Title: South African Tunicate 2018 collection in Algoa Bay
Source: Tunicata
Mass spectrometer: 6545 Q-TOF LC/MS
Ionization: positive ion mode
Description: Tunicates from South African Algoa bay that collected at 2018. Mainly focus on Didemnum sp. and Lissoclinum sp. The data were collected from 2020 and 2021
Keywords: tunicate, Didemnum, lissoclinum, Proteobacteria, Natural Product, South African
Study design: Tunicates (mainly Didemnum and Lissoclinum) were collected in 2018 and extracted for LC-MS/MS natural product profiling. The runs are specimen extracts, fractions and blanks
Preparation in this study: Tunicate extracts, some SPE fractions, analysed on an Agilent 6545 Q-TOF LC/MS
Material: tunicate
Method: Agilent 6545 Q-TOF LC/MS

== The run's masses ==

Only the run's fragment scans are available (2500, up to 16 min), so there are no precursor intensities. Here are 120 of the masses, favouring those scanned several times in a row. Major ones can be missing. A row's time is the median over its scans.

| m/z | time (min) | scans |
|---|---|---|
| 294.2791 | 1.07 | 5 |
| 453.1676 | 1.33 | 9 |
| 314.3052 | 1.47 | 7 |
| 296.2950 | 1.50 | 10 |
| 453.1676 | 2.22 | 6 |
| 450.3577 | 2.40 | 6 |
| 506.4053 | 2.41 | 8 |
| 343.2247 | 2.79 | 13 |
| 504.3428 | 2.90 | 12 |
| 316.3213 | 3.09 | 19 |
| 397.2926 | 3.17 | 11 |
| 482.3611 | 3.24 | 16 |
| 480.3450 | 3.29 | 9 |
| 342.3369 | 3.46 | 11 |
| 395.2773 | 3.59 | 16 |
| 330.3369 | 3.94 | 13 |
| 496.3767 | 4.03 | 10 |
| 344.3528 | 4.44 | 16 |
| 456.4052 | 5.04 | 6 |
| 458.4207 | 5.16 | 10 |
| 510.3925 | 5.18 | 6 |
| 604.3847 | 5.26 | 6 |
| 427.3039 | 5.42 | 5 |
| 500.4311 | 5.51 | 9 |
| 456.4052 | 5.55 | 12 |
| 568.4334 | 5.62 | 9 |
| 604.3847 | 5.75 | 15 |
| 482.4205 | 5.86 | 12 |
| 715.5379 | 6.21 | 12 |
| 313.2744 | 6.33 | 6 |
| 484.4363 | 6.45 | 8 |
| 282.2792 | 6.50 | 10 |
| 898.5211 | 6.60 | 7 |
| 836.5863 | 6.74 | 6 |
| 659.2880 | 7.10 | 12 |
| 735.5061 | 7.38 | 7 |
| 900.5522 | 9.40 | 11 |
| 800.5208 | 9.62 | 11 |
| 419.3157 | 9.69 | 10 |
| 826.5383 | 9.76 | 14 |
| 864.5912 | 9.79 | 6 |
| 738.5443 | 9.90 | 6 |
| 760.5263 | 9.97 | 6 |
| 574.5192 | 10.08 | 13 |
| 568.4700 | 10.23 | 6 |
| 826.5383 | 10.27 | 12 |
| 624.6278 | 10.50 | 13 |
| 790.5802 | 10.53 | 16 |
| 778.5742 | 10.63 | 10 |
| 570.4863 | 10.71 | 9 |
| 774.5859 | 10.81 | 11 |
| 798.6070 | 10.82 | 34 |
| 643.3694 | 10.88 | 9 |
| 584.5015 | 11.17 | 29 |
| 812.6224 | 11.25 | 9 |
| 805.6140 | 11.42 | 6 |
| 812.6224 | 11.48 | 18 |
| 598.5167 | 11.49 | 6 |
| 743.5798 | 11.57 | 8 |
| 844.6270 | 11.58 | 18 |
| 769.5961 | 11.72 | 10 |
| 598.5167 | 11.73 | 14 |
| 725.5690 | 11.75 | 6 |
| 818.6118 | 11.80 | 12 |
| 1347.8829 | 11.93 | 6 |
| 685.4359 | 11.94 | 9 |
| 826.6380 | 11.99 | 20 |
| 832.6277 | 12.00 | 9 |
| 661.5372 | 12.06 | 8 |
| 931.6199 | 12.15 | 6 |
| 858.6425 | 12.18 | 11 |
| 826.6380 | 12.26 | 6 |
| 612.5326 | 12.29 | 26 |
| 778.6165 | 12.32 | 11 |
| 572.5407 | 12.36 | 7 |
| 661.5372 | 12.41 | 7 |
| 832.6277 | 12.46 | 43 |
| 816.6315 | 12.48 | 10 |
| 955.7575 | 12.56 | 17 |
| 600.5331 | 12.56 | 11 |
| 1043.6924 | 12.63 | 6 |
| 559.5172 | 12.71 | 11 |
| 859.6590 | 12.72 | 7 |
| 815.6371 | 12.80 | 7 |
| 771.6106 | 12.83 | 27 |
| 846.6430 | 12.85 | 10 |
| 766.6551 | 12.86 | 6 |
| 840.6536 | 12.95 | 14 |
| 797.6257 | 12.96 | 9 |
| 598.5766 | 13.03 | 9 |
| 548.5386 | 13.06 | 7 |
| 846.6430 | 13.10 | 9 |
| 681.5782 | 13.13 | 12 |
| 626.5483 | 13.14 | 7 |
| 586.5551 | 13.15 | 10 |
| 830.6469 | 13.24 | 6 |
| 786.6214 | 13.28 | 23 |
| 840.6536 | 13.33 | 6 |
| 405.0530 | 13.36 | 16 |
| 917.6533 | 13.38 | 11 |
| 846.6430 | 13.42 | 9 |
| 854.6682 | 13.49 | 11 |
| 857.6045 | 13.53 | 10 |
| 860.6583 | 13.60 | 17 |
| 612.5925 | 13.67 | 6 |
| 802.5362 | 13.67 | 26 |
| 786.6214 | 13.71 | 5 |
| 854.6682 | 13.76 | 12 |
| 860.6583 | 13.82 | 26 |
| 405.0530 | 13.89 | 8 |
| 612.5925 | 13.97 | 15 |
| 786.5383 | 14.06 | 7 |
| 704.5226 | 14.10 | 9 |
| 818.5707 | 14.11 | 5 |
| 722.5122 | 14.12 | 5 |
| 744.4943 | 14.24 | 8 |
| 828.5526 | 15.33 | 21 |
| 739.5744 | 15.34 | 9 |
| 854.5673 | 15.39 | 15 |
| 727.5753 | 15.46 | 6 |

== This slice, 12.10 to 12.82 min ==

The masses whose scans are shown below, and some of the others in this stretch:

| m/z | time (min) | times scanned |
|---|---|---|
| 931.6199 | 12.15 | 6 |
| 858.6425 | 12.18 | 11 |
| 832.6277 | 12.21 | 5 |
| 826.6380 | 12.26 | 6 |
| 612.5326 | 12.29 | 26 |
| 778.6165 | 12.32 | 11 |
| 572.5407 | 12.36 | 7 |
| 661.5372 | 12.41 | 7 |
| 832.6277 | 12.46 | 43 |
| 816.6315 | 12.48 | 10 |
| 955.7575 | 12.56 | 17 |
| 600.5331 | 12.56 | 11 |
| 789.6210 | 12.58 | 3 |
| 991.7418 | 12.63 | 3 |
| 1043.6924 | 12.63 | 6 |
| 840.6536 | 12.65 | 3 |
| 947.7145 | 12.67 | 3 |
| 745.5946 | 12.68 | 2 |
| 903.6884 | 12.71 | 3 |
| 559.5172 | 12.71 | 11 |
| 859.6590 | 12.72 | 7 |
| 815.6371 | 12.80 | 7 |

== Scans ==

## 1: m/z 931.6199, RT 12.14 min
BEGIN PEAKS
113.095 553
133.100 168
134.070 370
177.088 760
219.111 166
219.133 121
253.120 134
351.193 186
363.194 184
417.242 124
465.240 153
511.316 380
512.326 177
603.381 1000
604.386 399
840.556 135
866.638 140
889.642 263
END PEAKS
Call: Precursor loses C3H9NO2 to 840.556. Low-mass fragments fit 134.070 C7H8N3+, 133.100 C10H13+.

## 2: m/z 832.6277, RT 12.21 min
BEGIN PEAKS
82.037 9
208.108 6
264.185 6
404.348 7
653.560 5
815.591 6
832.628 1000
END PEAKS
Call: Ion formula probably C47H87NNaO9+. Class: Sphingolipids. A better scan would help confirm this.
Peak formulas, by exact mass: 832.628: C47H87NNaO9+ (precursor); 404.348: C24H47NNaO2+; 208.108: C12H16O3+•

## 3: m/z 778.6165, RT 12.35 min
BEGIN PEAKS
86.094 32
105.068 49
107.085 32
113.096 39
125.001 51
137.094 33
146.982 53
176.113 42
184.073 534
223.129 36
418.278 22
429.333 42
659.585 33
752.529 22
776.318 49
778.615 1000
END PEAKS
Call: Low-mass fragments fit 113.096 C7H13O+, 107.085 C8H11+.

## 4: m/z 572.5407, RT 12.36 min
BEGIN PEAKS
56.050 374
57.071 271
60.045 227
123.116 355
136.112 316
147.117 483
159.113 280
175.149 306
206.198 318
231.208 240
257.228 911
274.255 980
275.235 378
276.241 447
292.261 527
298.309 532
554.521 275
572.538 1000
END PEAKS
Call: Ion formula probably C38H70NO2+. A better scan would help confirm this.

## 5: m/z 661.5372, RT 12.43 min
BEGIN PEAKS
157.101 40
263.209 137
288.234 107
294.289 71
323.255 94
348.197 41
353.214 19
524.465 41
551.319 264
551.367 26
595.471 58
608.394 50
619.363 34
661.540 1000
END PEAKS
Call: Ion formula probably C39H74NaO6+. A better scan would help confirm this.

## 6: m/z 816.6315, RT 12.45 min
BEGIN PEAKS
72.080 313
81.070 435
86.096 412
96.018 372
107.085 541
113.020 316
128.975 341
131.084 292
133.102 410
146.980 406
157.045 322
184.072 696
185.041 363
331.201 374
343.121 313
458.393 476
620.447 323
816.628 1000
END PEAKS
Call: Low-mass fragments fit 107.085 C8H11+, 86.096 C5H12N+, 81.070 C6H9+, 72.080 C4H10N+.

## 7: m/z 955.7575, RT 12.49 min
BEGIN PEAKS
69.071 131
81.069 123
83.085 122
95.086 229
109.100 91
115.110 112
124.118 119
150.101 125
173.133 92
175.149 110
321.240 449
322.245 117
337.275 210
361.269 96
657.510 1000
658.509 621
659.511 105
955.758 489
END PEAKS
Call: Ion formula probably C57H104NaO9+.
Peak formulas, by exact mass: 955.758: C57H104NaO9+ (precursor); 657.510: C41H69O6+; 361.269: C21H38NaO3+; 337.275: C21H37O3+; 321.240: C18H34NaO3+; 173.133: C13H17+; 95.086: C7H11+; 83.085: C6H11+; 81.069: C6H9+; 69.071: C5H9+

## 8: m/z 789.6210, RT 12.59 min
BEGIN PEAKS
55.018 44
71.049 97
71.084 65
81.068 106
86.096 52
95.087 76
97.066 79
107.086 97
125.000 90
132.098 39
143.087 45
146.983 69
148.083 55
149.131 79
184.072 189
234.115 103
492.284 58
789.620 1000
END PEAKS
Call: Low-mass fragments fit 107.086 C8H11+, 86.096 C5H12N+, 55.018 C3H3O+.

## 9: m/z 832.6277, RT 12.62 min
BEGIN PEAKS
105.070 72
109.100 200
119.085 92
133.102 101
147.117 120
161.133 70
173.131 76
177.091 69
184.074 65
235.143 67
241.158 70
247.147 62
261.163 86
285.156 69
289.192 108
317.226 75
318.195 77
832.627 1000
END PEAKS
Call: Low-mass fragments fit 161.133 C12H17+, 147.117 C11H15+, 133.102 C10H13+, 119.085 C9H11+, 105.070 C8H9+.

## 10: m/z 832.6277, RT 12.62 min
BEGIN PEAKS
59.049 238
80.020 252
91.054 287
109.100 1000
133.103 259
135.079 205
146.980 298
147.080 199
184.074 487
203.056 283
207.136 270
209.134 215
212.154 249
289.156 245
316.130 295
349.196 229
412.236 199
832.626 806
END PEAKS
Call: Low-mass fragments fit 91.054 C7H7+, 59.049 C3H7O+. Often a marker: 91.054 (benzyl or tropylium); isomers are possible.

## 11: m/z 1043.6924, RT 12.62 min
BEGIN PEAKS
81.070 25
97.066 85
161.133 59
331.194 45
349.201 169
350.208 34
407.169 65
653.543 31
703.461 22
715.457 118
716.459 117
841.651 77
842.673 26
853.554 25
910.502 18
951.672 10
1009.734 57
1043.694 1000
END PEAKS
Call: Low-mass fragments fit 161.133 C12H17+, 81.070 C6H9+.

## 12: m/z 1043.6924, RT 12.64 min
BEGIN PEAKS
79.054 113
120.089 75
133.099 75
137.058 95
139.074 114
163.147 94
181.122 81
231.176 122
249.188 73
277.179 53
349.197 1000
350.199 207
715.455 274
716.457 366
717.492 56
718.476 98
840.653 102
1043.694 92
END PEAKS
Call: Low-mass fragments fit 163.147 C12H19+, 79.054 C6H7+.

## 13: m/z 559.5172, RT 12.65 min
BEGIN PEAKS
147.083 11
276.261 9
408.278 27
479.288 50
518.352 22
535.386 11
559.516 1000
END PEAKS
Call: Ion formula C34H68N2NaO2+; adduct and structure open. Another ion of the same compound would help confirm this.

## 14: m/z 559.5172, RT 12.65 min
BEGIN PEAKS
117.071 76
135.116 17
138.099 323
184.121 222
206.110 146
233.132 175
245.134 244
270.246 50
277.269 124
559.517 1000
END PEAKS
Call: Ion formula probably C34H68N2NaO2+. Another ion of the same compound would help confirm this.

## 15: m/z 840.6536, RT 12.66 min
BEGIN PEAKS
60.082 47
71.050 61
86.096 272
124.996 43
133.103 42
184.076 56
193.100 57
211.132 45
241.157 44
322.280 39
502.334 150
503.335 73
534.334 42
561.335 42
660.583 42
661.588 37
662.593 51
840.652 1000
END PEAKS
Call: Low-mass fragments fit 86.096 C5H12N+, 71.050 C4H7O+, 60.082 C3H10N+.

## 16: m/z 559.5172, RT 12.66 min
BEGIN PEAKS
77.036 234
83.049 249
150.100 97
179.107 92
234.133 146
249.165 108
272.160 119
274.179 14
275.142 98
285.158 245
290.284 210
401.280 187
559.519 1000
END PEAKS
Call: Ion formula C34H68N2NaO2+; adduct and structure open. Another ion of the same compound would help confirm this.

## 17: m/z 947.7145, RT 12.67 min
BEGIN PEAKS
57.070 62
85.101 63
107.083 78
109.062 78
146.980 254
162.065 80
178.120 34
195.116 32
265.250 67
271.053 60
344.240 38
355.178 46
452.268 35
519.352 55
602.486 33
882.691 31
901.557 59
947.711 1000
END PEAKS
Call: Low-mass fragments fit 85.101 C6H13+, 57.070 C4H9+.

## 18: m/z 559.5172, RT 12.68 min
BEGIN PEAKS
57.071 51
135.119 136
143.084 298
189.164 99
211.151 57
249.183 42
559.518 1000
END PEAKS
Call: Ion formula probably C34H68N2NaO2+. Another ion of the same compound would help confirm this.

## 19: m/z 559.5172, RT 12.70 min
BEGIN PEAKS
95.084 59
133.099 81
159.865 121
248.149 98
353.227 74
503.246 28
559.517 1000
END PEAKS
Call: Ion formula probably C34H68N2NaO2+. Another ion of the same compound would help confirm this.

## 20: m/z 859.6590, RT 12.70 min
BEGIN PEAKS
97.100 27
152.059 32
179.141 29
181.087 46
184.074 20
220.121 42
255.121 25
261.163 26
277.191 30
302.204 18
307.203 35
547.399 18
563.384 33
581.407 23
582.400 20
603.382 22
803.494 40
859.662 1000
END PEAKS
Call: No confident match or formula.

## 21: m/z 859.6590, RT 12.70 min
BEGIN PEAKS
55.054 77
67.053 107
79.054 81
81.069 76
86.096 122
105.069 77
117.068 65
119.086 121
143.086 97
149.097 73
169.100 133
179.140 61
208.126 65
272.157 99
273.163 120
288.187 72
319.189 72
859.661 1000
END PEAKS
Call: Low-mass fragments fit 169.100 C13H13+, 149.097 C10H13O+, 143.086 C11H11+, 119.086 C9H11+, 105.069 C8H9+, 86.096 C5H12N+, 81.069 C6H9+, 79.054 C6H7+, 67.053 C5H7+, 55.054 C4H7+. Often a marker: 86.096 (leucine or isoleucine immonium); isomers are possible.

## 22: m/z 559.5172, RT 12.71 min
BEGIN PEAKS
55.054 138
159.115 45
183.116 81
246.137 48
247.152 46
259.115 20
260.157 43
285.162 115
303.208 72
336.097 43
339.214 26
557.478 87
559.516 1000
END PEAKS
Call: Ion formula probably C34H68N2NaO2+. Another ion of the same compound would help confirm this.

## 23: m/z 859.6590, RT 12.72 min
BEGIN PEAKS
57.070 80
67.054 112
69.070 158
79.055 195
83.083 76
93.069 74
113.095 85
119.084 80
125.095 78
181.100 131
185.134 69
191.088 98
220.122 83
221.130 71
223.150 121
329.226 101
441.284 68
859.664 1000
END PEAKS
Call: Low-mass fragments fit 93.069 C7H9+, 79.055 C6H7+, 69.070 C5H9+, 67.054 C5H7+, 57.070 C4H9+.

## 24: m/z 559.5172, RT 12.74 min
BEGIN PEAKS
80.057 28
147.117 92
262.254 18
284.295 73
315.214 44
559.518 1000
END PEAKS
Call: C34H68N2NaO2+; most likely C34H68N2O2 as [M+Na]+. No structure assigned. Another ion of the same compound would help confirm this.
Peak formulas, by exact mass: 559.518: C34H68N2NaO2+ (precursor); 284.295: C18H38NO+; 262.254: C18H32N+; 147.117: C11H15+

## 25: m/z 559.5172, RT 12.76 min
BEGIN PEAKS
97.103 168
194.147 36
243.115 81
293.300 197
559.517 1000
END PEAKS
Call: Ion formula probably C34H68N2NaO2+. Another ion of the same compound would help confirm this.

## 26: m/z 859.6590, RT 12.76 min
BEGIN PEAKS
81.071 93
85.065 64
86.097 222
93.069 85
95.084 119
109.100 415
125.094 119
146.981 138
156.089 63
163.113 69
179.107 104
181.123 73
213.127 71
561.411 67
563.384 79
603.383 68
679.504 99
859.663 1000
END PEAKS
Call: Low-mass fragments fit 86.097 C5H12N+, 85.065 C5H9O+.

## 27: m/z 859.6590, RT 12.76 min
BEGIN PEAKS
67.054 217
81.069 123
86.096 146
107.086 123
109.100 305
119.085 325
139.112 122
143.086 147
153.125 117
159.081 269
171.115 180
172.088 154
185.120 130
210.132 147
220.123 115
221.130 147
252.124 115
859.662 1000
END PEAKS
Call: Low-mass fragments fit 143.086 C11H11+, 139.112 C9H15O+, 119.085 C9H11+, 107.086 C8H11+, 86.096 C5H12N+, 67.054 C5H7+. Often a marker: 86.096 (leucine or isoleucine immonium); isomers are possible.

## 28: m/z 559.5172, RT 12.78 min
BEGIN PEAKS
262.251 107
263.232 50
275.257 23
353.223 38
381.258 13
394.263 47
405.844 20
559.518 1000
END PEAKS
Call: Ion formula C34H68N2NaO2+; adduct and structure open. Another ion of the same compound would help confirm this.

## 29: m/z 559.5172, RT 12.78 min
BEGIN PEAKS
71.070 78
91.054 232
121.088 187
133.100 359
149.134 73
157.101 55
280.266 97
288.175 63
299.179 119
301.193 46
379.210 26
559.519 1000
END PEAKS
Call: Ion formula C34H68N2NaO2+; adduct and structure open. Another ion of the same compound would help confirm this.

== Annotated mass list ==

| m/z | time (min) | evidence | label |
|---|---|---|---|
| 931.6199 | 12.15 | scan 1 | unknown |
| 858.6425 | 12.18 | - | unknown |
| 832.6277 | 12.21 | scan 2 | tentatively C47H87NNaO9+ |
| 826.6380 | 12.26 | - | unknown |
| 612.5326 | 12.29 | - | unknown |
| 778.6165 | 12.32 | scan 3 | unknown |
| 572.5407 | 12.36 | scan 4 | tentatively C38H70NO2+ |
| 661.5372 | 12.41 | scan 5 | tentatively C39H74NaO6+ |
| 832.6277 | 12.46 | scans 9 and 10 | unknown |
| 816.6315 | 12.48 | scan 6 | unknown |
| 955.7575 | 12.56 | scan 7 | tentatively C57H104NaO9+ |
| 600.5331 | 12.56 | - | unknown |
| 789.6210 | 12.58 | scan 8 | unknown |
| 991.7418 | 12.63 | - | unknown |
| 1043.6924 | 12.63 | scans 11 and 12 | unknown |
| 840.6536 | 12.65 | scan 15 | unknown |
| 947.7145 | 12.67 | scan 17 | unknown |
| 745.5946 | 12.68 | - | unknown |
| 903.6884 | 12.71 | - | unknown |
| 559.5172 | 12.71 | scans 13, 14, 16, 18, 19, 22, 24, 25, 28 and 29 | probably C34H68N2O2 [M+Na]+ |
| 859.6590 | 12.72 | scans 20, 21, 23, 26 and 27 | unknown |
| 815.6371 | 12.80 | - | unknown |